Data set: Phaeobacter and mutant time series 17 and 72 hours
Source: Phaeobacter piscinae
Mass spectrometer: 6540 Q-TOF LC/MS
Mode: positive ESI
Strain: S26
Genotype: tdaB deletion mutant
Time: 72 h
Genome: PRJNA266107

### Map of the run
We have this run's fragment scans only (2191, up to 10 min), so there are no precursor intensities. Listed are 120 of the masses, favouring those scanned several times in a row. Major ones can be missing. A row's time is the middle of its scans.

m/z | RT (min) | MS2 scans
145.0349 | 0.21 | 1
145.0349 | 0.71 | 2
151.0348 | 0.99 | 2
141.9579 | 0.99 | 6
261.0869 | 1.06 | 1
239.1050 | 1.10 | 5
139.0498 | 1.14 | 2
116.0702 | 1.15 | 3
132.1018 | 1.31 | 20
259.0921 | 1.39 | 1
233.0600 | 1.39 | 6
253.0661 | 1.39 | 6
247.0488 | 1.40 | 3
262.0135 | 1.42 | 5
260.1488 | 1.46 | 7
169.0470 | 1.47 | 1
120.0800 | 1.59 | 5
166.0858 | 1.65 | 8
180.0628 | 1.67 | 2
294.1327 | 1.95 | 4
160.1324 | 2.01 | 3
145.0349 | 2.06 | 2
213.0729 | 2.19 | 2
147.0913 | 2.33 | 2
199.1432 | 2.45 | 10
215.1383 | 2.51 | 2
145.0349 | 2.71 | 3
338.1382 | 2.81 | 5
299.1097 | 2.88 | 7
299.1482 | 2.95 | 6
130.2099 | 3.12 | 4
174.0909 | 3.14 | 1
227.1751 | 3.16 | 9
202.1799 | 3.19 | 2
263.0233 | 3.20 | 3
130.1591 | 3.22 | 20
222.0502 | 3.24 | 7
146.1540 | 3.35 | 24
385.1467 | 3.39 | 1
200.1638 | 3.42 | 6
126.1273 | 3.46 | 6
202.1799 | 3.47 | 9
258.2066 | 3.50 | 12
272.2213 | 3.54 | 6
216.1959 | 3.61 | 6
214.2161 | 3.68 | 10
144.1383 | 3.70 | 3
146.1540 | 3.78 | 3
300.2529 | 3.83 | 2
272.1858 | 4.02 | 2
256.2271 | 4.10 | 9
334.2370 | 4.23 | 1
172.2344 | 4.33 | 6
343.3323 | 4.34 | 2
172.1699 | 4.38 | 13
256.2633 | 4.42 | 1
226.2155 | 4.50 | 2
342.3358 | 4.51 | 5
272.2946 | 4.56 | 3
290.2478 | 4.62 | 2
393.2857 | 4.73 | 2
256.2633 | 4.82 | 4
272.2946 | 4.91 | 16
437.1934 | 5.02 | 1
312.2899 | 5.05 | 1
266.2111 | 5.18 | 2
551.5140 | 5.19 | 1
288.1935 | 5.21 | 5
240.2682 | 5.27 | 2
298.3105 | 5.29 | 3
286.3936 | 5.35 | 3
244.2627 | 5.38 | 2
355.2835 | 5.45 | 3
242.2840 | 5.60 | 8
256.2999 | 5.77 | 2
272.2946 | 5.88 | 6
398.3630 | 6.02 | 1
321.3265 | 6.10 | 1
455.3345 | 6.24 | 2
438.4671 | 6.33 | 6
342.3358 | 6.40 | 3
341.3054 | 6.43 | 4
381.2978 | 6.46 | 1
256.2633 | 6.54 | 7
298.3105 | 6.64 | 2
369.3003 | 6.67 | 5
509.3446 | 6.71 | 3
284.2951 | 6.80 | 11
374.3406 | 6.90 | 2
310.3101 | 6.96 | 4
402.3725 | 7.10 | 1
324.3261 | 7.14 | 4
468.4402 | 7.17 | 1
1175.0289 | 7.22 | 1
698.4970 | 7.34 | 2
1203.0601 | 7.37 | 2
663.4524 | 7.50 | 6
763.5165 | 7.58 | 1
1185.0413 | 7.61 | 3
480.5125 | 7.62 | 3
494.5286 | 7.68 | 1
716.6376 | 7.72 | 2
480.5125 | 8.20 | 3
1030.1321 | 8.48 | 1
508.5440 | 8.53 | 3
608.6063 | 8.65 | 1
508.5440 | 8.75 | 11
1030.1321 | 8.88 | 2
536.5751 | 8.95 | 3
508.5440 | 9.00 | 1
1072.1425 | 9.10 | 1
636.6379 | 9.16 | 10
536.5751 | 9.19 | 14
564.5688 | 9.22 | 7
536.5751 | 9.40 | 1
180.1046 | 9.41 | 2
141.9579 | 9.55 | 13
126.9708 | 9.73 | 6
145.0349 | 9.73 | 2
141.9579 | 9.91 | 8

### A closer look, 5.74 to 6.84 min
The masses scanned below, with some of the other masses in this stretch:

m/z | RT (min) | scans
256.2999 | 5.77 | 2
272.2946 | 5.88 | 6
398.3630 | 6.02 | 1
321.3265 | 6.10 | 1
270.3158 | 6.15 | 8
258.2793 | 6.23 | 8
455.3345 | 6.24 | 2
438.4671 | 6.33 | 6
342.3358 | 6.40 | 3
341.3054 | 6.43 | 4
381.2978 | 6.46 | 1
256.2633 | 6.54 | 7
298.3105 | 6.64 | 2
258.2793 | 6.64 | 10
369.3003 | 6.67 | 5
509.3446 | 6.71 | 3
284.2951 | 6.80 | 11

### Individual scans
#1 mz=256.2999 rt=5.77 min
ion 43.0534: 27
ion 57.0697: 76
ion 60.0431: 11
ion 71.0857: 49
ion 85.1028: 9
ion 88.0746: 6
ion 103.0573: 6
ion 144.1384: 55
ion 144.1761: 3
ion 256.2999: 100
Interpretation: Composition C17H38N+; not identified further. Confidence 1.00. Likely class: Organonitrogen compounds.
Peak assignments: 256.2999 C17H38N+ (precursor); 71.0857 C5H11+ (loss of C12H27N); 57.0697 C4H9+ (loss of C13H29N); 43.0534 C3H7+

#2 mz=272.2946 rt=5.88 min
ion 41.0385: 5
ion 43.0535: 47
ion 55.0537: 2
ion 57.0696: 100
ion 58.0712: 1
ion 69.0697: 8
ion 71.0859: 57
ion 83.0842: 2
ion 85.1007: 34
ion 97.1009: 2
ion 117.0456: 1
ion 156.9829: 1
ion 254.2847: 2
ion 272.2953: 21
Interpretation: Composition C17H38NO+; not identified further. Confidence 1.00.
Peak assignments: 272.2953 C17H38NO+ (precursor); 85.1007 C6H13+ (loss of C11H25NO); 71.0859 C5H11+; 69.0697 C5H9+; 57.0696 C4H9+; 43.0535 C3H7+; 41.0385 C3H5+

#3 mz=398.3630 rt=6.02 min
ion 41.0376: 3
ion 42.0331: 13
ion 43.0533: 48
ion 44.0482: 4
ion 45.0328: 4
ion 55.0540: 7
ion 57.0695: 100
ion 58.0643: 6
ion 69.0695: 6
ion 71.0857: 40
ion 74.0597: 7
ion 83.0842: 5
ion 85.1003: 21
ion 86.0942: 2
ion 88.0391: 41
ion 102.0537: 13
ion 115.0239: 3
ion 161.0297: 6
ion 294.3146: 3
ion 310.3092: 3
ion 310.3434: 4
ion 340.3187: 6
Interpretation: C24H48NO3+; most likely C24H47NO3 as [M+H]+. No structure assigned. Confidence 0.97. Likely class: Carboxylic acids and derivatives.
Peak assignments: 340.3187 C21H42NO2+ (loss of C3H6O); 88.0391 C3H6NO2+; 85.1003 C6H13+; 74.0597 C3H8NO+; 71.0857 C5H11+; 69.0695 C5H9+; 58.0643 C3H8N+; 57.0695 C4H9+; 55.0540 C4H7+; 43.0533 C3H7+; 42.0331 C2H4N+

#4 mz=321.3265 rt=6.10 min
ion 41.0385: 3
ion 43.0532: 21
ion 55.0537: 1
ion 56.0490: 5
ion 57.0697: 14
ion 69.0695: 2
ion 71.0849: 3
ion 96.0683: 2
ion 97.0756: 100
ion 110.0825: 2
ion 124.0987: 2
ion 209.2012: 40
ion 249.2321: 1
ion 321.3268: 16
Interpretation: C21H41N2+; most likely C21H41N2 as [M]+. No structure assigned. Confidence 0.92. Likely class: Azoles.
Chance of each structure for C21H41N2 [M]+: 0.17 2-ethyl-1,3-dioctylimidazol-1-ium, CCCCCCCCn1cc[n+](CCCCCCCC)c1CC; 0.83 not listed
Peak assignments: 321.3268 C21H41N2+ (precursor); 209.2012 C13H25N2+ (loss of C8H16); 97.0756 C5H9N2+; 57.0697 C4H9+; 56.0490 C3H6N+; 43.0532 C3H7+

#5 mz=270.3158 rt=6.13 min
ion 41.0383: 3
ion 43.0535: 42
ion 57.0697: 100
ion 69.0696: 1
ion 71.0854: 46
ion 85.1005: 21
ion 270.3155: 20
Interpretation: Composition C18H40N+; not identified further. Confidence 1.00. Likely class: Organonitrogen compounds.
Peak assignments: 270.3155 C18H40N+ (precursor); 85.1005 C6H13+ (loss of C12H27N); 71.0854 C5H11+ (loss of C13H29N); 57.0697 C4H9+; 43.0535 C3H7+

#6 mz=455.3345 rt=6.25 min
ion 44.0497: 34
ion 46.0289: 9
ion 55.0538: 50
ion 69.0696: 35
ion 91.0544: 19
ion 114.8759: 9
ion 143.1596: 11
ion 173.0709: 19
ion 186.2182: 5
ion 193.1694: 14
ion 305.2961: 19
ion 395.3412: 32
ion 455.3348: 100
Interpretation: Small ions: 91.0544 C7H7+, 69.0696 C5H9+, 55.0538 C4H7+, 44.0497 C2H6N+. No formula scored well. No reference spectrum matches.

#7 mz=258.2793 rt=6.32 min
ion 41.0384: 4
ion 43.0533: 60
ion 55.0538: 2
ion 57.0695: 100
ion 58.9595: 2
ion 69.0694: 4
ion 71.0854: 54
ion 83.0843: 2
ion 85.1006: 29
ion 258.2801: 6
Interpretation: Ion formula probably C16H36NO+. Confidence 0.83.
Peak assignments: 258.2801 C16H36NO+ (precursor); 85.1006 C6H13+ (loss of C10H23NO); 71.0854 C5H11+ (loss of C11H25NO); 57.0695 C4H9+; 43.0533 C3H7+; 41.0384 C3H5+

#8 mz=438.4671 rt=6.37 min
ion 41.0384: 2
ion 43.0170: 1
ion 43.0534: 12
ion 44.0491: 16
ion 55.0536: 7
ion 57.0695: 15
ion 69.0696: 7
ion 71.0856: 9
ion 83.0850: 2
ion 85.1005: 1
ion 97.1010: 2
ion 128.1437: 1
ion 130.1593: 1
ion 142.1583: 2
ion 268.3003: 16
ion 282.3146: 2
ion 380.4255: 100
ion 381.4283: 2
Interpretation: Composition C29H60NO+; not identified further. Confidence 0.99.
Peak assignments: 380.4255 C26H54N+ (loss of C3H6O); 268.3003 C18H38N+ (loss of C11H22O); 71.0856 C5H11+; 69.0696 C5H9+; 57.0695 C4H9+; 55.0536 C4H7+; 44.0491 C2H6N+; 43.0534 C3H7+

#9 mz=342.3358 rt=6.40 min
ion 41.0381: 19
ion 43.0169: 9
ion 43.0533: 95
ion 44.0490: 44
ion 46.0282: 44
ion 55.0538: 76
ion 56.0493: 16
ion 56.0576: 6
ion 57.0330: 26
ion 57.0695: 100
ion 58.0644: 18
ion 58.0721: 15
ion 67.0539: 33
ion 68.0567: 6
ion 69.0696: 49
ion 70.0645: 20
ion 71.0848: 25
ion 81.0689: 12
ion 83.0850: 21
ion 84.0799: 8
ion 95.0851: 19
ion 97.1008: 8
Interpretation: C21H44NO2+; most likely C21H43NO2 as [M+H]+. No structure assigned. Confidence 0.73.
Peak assignments: 97.1008 C7H13+; 95.0851 C7H11+; 84.0799 C5H10N+; 83.0850 C6H11+; 81.0689 C6H9+; 71.0848 C5H11+; 70.0645 C4H8N+; 69.0696 C5H9+; 67.0539 C5H7+; 58.0644 C3H8N+; 57.0695 C4H9+; 57.0330 C3H5O+; 56.0493 C3H6N+; 55.0538 C4H7+; 46.0282 CH4NO+; 44.0490 C2H6N+; 43.0533 C3H7+; 43.0169 C2H3O+; 41.0381 C3H5+

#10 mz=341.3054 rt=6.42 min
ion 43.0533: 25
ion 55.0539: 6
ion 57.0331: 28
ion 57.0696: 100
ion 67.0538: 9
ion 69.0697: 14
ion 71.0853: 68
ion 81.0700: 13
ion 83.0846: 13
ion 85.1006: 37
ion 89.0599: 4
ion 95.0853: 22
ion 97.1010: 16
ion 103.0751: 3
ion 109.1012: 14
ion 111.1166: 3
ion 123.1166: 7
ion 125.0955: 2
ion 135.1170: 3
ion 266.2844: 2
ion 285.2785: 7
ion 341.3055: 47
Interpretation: Probably MG 18:0, C21H42O4, as [M+H-H2O]+. Confidence 0.81.
Peak assignments: 341.3055 C21H41O3+ (precursor); 285.2785 C18H37O2+ (loss of C3H4O); 123.1166 C9H15+; 109.1012 C8H13+; 97.1010 C7H13+; 95.0853 C7H11+; 85.1006 C6H13+; 83.0846 C6H11+; 81.0700 C6H9+; 71.0853 C5H11+; 69.0697 C5H9+; 67.0538 C5H7+; 57.0696 C4H9+; 57.0331 C3H5O+; 55.0539 C4H7+; 43.0533 C3H7+

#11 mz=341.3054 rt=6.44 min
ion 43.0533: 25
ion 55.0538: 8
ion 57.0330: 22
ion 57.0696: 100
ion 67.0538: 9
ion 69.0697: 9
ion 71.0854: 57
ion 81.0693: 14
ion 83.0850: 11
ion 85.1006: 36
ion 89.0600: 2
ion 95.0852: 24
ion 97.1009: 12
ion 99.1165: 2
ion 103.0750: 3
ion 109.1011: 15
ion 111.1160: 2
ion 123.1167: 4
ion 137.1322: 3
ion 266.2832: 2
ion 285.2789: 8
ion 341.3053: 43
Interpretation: Probably MG 18:0, C21H42O4, as [M+H-H2O]+. Confidence 0.81.
Peak assignments: 341.3053 C21H41O3+ (precursor); 285.2789 C18H37O2+ (loss of C3H4O); 109.1011 C8H13+; 97.1009 C7H13+; 95.0852 C7H11+; 85.1006 C6H13+; 83.0850 C6H11+; 81.0693 C6H9+; 71.0854 C5H11+; 69.0697 C5H9+; 67.0538 C5H7+; 57.0696 C4H9+; 57.0330 C3H5O+; 55.0538 C4H7+; 43.0533 C3H7+

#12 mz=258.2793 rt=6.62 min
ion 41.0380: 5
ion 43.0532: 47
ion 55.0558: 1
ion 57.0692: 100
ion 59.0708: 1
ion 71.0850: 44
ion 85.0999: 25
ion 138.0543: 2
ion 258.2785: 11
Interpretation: Ion formula probably C16H36NO+. Confidence 0.83.
Peak assignments: 258.2785 C16H36NO+ (precursor); 71.0850 C5H11+ (loss of C11H25NO); 57.0692 C4H9+; 43.0532 C3H7+; 41.0380 C3H5+

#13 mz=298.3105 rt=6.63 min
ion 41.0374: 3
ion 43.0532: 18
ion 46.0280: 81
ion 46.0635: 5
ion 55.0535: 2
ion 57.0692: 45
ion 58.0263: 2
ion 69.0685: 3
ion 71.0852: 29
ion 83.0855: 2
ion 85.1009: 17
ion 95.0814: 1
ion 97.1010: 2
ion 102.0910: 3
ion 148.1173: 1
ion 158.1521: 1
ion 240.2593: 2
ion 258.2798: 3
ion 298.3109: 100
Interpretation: C19H40NO+; most likely C19H39NO as [M+H]+. No structure assigned. Confidence 0.98.
Chance of each structure for C19H39NO [M+H]+: 0.21 N-octadecylformamide, CCCCCCCCCCCCCCCCCCNC=O; 0.79 not listed
Peak assignments: 298.3109 C19H40NO+ (precursor); 85.1009 C6H13+; 71.0852 C5H11+; 57.0692 C4H9+; 46.0280 CH4NO+; 43.0532 C3H7+; 41.0374 C3H5+

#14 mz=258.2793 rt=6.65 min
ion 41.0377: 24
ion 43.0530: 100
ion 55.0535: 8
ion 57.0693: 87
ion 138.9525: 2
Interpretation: Composition C16H36NO+; not identified further. Confidence 0.96.
Peak assignments: 57.0693 C4H9+; 55.0535 C4H7+; 41.0377 C3H5+

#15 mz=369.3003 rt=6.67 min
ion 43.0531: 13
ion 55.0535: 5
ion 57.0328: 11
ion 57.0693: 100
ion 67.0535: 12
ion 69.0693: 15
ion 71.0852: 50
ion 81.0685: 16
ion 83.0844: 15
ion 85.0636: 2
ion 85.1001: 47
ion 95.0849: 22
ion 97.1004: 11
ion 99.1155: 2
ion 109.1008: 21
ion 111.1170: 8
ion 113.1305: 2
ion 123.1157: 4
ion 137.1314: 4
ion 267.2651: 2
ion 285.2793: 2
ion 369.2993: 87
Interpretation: Composition C22H41O4+; not identified further. Confidence 0.96.
Chance of each structure for C22H40O4 [M+H]+: 0.10 [(3S)-2-oxooxolan-3-yl] octadecanoate, CCCCCCCCCCCCCCCCCC(=O)OC1CCOC1=O; 0.90 not listed
Peak assignments: 369.2993 C22H41O4+ (precursor); 137.1314 C10H17+; 123.1157 C9H15+; 111.1170 C8H15+; 109.1008 C8H13+; 97.1004 C7H13+; 95.0849 C7H11+; 85.1001 C6H13+; 83.0844 C6H11+; 71.0852 C5H11+; 69.0693 C5H9+; 67.0535 C5H7+; 57.0693 C4H9+; 57.0328 C3H5O+; 55.0535 C4H7+; 43.0531 C3H7+

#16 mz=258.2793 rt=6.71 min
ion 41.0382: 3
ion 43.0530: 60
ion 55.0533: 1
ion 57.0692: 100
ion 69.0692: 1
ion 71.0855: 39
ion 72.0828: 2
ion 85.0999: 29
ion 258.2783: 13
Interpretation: Ion formula probably C16H36NO+. Confidence 0.83.
Peak assignments: 258.2783 C16H36NO+ (precursor); 71.0855 C5H11+ (loss of C11H25NO); 57.0692 C4H9+

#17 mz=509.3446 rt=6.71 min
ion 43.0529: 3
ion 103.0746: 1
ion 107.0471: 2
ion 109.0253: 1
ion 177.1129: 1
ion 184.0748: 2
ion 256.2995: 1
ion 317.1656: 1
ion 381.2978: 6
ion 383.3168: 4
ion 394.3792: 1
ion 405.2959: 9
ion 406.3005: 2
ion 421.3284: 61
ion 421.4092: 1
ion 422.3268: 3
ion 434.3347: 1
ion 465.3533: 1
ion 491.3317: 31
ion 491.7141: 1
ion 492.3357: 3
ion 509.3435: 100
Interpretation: Tentative formulas, best first: C24H49N2O9+ 0.11. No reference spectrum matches.

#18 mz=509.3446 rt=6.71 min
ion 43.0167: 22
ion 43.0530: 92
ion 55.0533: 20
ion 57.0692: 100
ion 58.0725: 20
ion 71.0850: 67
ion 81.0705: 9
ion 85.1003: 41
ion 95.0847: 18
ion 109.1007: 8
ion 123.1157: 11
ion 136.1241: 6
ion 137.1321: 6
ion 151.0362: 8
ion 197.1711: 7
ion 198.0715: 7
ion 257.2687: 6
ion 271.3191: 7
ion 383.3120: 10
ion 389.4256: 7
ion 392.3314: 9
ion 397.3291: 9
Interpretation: Small ions: 137.1321 C10H17+, 109.1007 C8H13+, 95.0847 C7H11+, 85.1003 C6H13+, 81.0705 C6H9+, 71.0850 C5H11+, 57.0692 C4H9+, 55.0533 C4H7+, 43.0167 C2H3O+. No formula scored well. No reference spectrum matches.

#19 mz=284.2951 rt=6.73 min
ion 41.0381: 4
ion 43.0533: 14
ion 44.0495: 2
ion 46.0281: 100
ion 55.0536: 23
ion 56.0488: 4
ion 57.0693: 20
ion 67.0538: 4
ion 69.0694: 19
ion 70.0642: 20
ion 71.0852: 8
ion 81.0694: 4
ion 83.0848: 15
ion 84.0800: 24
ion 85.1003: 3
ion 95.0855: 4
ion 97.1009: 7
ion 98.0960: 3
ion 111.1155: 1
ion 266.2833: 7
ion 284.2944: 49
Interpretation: Ion formula probably C18H38NO+. A better scan would help confirm this. Confidence 0.81.
Chance of each structure for C18H37NO [M+H]+: 0.26 Dodecanamide, N-hexyl-, CCCCCCCCCCCC(=O)NCCCCCC; 0.03 N-hexadecylacetamide, CCCCCCCCCCCCCCCCNC(C)=O; 0.71 not listed
Peak assignments: 284.2944 C18H38NO+ (precursor); 266.2833 C18H36N+ (loss of H2O); 97.1009 C7H13+ (loss of C11H25NO); 84.0800 C5H10N+; 83.0848 C6H11+; 81.0694 C6H9+; 71.0852 C5H11+; 70.0642 C4H8N+; 69.0694 C5H9+; 57.0693 C4H9+; 55.0536 C4H7+; 46.0281 CH4NO+; 43.0533 C3H7+; 41.0381 C3H5+

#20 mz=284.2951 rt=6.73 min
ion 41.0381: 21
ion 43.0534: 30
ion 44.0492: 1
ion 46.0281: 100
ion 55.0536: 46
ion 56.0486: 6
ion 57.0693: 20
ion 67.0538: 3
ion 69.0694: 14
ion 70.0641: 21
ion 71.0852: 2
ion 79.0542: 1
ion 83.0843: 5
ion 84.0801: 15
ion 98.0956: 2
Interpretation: Ion formula probably C18H38NO+. A better scan would help confirm this. Confidence 0.82.
Chance of each structure for C18H37NO [M+H]+: 0.26 Dodecanamide, N-hexyl-, CCCCCCCCCCCC(=O)NCCCCCC; 0.03 N-hexadecylacetamide, CCCCCCCCCCCCCCCCNC(C)=O; 0.71 not listed
Peak assignments: 84.0801 C5H10N+; 83.0843 C6H11+; 70.0641 C4H8N+; 69.0694 C5H9+; 57.0693 C4H9+; 56.0486 C3H6N+; 55.0536 C4H7+; 46.0281 CH4NO+; 43.0534 C3H7+; 41.0381 C3H5+

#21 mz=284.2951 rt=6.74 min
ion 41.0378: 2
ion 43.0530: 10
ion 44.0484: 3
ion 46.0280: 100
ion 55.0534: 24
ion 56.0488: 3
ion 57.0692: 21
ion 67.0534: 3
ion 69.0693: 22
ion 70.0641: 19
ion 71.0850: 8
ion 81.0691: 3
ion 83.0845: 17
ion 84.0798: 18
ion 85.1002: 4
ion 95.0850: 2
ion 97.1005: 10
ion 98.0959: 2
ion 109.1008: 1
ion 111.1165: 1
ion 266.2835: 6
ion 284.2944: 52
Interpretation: Ion formula probably C18H38NO+. A better scan would help confirm this. Confidence 0.78.
Chance of each structure for C18H37NO [M+H]+: 0.26 Dodecanamide, N-hexyl-, CCCCCCCCCCCC(=O)NCCCCCC; 0.03 N-hexadecylacetamide, CCCCCCCCCCCCCCCCNC(C)=O; 0.71 not listed
Peak assignments: 284.2944 C18H38NO+ (precursor); 266.2835 C18H36N+ (loss of H2O); 97.1005 C7H13+ (loss of C11H25NO); 84.0798 C5H10N+; 83.0845 C6H11+; 71.0850 C5H11+; 70.0641 C4H8N+; 69.0693 C5H9+; 57.0692 C4H9+; 55.0534 C4H7+; 46.0280 CH4NO+

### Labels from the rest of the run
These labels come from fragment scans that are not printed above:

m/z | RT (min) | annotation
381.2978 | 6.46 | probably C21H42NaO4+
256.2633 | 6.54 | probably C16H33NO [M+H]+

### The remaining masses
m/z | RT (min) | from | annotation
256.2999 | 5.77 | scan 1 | C17H38N+
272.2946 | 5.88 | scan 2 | C17H38NO+
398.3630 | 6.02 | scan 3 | probably C24H47NO3 [M+H]+
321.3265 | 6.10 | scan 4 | probably C21H41N2 [M]+
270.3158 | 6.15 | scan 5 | C18H40N+
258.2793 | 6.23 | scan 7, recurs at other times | tentatively C16H36NO+ (perhaps background, or a peak's tail)
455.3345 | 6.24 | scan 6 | not assigned
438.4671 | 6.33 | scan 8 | C29H60NO+
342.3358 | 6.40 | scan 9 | probably C21H43NO2 [M+H]+
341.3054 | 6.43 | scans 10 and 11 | likely MG 18:0, C21H42O4 [M+H-H2O]+
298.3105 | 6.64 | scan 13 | probably C19H39NO [M+H]+
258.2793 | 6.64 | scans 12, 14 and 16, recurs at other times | tentatively C16H36NO+ (perhaps background, or a peak's tail)
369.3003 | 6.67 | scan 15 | C22H41O4+
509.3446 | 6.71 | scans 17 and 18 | not assigned
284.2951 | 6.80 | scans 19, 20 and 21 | tentatively C18H38NO+